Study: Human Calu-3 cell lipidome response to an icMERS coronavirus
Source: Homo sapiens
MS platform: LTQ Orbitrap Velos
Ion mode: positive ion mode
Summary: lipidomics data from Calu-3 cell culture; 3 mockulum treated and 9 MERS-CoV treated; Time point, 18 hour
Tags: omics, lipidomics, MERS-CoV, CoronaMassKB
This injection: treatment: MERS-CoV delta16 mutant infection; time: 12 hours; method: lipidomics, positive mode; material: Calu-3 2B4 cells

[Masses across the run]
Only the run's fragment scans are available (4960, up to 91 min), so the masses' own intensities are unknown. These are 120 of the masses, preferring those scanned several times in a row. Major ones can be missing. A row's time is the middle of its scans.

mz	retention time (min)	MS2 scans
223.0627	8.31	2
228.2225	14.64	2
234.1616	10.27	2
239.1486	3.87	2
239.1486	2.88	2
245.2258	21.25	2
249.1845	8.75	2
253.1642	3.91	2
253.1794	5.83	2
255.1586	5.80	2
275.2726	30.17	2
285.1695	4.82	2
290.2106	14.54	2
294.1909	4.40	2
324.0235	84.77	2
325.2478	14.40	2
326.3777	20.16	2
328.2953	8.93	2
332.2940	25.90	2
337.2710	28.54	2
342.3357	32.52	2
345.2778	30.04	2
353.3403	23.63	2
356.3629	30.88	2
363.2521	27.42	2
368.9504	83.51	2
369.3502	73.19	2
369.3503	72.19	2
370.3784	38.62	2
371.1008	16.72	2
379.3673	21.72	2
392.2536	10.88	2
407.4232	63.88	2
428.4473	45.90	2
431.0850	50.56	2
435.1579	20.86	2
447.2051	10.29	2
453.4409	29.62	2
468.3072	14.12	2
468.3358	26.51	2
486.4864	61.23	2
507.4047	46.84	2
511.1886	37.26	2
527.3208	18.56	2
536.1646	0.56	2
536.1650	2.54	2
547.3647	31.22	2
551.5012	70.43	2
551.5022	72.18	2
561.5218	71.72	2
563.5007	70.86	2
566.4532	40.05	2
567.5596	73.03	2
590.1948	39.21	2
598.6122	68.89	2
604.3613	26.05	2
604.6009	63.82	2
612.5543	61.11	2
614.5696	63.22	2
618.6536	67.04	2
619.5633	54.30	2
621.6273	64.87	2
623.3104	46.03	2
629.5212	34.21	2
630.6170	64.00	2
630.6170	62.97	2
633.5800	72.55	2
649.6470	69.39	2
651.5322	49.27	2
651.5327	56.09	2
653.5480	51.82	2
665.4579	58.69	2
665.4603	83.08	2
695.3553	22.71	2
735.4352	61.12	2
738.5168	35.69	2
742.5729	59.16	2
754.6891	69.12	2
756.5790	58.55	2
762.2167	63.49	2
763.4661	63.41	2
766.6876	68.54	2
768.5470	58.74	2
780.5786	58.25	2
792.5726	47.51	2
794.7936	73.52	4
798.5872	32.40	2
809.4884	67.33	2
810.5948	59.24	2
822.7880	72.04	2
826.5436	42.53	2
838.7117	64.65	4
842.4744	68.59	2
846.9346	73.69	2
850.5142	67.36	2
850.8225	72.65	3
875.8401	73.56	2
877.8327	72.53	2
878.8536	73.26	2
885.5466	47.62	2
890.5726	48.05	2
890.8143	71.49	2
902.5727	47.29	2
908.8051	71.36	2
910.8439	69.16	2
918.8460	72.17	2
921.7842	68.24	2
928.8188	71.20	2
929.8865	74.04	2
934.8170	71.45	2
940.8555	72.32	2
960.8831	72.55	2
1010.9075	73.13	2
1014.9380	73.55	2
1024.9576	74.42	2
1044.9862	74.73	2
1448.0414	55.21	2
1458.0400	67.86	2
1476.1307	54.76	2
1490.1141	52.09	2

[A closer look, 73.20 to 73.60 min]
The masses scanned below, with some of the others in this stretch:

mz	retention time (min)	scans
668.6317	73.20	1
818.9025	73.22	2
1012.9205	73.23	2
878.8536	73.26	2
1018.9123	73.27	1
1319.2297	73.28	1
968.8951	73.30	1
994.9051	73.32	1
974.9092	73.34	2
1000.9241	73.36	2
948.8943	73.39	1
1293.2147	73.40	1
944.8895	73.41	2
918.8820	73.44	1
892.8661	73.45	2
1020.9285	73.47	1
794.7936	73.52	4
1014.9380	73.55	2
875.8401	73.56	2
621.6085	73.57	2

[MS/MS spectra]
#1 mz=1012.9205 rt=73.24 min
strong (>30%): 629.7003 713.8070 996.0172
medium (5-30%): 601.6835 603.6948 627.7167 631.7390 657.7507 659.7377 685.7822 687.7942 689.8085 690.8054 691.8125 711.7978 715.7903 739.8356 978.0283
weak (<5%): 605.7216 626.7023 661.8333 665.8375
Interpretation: Ion formula C65H122NO6+; adduct and structure open. This scan alone may not settle the call.

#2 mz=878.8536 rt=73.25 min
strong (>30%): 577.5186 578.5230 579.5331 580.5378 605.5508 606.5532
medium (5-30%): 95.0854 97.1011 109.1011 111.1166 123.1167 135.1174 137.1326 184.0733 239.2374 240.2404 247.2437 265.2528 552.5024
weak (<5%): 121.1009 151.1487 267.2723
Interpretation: Ion formula probably C56H112NO5+.

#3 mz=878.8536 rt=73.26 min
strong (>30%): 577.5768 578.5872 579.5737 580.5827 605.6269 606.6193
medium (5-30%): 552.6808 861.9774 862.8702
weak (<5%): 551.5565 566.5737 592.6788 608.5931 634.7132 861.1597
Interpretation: Ion formula probably C56H112NO5+. This scan alone may not settle the call.
Peak formulas, by exact mass: 606.6193 = C40H80NO2+; 579.5737 = C38H75O3+; 578.5872 = C38H76NO2+

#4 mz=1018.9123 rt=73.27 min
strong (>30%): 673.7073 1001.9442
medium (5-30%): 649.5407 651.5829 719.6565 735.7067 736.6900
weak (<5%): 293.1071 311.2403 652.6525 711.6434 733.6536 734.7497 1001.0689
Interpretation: Ion formula probably C67H120NO5+.
Peak formulas, by exact mass: 719.6565 = C46H87O5+

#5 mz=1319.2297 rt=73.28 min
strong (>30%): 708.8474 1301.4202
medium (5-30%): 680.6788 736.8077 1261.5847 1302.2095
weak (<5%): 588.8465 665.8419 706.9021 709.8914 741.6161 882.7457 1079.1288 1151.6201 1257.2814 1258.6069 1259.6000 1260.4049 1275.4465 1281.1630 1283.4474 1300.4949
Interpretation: Ion formula probably C90H160NO4+. Another ion of the same compound would help confirm this. Some main peaks are unassigned, so the spectrum may be mixed.

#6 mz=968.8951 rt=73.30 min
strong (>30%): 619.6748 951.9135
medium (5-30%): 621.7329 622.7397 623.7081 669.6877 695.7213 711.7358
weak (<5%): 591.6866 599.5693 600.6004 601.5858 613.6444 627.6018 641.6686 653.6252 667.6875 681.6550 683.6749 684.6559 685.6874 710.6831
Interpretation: Ion formula probably C63H118NO5+. This scan alone may not settle the call.

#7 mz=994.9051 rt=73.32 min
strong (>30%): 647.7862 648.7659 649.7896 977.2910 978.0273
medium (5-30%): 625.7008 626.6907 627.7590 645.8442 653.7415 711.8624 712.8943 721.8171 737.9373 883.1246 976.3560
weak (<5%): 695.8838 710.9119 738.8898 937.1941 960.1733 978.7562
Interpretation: Ion formula probably C65H118NO5+. The selected precursor is its M+2 isotope peak.

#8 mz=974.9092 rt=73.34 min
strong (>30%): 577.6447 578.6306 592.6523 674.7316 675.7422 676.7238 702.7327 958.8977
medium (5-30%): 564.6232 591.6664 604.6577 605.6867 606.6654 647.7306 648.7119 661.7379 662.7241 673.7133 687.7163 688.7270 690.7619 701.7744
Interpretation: Ion formula probably C62H120NO6+.

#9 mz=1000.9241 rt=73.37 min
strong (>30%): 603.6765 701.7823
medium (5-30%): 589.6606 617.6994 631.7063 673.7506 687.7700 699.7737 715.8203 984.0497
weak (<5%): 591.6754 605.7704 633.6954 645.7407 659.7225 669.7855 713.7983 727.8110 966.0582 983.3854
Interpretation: Ion formula probably C64H122NO6+. This scan alone may not settle the call.

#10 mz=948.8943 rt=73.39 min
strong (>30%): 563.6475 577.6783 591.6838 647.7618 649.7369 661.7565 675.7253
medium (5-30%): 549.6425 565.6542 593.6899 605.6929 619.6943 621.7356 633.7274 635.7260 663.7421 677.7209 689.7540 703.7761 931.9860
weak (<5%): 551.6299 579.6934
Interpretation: Ion formula probably C60H118NO6+.

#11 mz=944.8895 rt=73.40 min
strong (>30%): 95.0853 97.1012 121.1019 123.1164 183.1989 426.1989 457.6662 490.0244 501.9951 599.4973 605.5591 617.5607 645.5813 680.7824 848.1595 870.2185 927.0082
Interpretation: Ion formula probably C61H116NO5+. The selected precursor is its M+2 isotope peak.

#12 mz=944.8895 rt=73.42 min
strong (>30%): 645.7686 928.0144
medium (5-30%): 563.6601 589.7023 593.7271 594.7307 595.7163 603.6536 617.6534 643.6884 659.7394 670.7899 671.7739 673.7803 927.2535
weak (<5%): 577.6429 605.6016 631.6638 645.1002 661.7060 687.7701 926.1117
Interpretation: Ion formula probably C61H116NO5+. The selected precursor is its M+2 isotope peak.

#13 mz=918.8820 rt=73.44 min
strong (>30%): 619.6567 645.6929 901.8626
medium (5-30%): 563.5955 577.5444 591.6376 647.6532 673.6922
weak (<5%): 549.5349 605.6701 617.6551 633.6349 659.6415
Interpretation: Ion formula probably C59H116NO5+. This scan alone may not settle the call.
Peak formulas, by exact mass: 901.8626 = C59H113O5+; 645.6929 = C45H89O+

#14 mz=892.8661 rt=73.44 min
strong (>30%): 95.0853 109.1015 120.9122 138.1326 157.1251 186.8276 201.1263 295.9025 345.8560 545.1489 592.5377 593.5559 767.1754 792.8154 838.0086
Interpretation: Ion formula probably C57H114NO5+.

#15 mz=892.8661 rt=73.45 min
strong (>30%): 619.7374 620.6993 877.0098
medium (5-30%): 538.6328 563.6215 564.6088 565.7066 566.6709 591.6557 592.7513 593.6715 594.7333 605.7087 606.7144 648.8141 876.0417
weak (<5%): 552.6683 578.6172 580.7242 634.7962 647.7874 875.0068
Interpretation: Ion formula probably C57H114NO5+. This scan alone may not settle the call.

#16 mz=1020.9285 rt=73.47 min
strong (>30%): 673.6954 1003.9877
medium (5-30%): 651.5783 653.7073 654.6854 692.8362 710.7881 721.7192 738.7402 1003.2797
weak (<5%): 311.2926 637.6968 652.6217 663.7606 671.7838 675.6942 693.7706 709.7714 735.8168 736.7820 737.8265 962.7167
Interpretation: Ion formula probably C67H122NO5+. This scan alone may not settle the call.

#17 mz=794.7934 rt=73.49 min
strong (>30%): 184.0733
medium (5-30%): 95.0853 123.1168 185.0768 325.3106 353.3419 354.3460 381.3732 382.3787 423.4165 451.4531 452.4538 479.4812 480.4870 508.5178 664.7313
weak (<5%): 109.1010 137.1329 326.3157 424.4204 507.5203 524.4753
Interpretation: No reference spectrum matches. Formula: undetermined. Low-mass fragments fit 123.1168 C9H15+, 95.0853 C7H11+.

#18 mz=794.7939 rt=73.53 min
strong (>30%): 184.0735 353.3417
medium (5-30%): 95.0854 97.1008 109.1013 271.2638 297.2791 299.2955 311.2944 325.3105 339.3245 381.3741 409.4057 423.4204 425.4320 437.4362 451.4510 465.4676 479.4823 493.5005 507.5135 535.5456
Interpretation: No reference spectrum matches. Formula: undetermined. Low-mass fragments fit 109.1013 C8H13+, 97.1008 C7H13+, 95.0854 C7H11+.

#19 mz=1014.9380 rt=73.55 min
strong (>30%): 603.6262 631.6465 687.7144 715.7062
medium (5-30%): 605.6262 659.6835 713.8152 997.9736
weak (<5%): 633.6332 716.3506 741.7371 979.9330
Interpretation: Ion formula probably C65H124NO6+.

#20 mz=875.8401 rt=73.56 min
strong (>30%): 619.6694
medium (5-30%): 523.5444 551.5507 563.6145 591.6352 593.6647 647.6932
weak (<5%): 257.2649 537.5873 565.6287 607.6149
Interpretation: Ion formula probably C57H111O5+. Another ion of the same compound would help confirm this.

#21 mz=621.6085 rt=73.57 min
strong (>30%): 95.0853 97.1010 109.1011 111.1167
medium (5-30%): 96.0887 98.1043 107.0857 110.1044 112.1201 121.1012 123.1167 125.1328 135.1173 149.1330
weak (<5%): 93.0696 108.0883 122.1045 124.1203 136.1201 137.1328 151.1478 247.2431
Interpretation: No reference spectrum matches. Candidate ion formulas, none certain: C43H77N2+, score 0.12. Low-mass fragments fit 149.1330 C11H17+, 135.1173 C10H15+, 125.1328 C9H17+, 123.1167 C9H15+, 121.1012 C9H13+, 111.1167 C8H15+, 109.1011 C8H13+, 107.0857 C8H11+, 97.1010 C7H13+, 95.0853 C7H11+.

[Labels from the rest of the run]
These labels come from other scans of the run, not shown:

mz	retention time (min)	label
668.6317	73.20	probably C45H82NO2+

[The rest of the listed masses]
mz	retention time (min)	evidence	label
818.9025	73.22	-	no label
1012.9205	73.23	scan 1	probably C65H122NO6+
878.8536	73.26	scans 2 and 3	tentatively C56H112NO5+
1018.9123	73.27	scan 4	tentatively C67H120NO5+
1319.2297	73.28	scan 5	tentatively C90H160NO4+ (the spectrum may be mixed)
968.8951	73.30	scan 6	tentatively C63H118NO5+
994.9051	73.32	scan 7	perhaps an isotope peak of C65H118NO5+
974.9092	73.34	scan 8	tentatively C62H120NO6+
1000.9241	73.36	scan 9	tentatively C64H122NO6+
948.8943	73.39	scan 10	tentatively C60H118NO6+
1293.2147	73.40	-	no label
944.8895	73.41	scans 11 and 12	perhaps an isotope peak of C61H116NO5+
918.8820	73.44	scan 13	tentatively C59H116NO5+
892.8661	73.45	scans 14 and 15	tentatively C57H114NO5+
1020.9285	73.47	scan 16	tentatively C67H122NO5+
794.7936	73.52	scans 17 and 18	no label
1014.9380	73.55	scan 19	tentatively C65H124NO6+
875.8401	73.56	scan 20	tentatively C57H111O5+
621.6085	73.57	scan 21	no label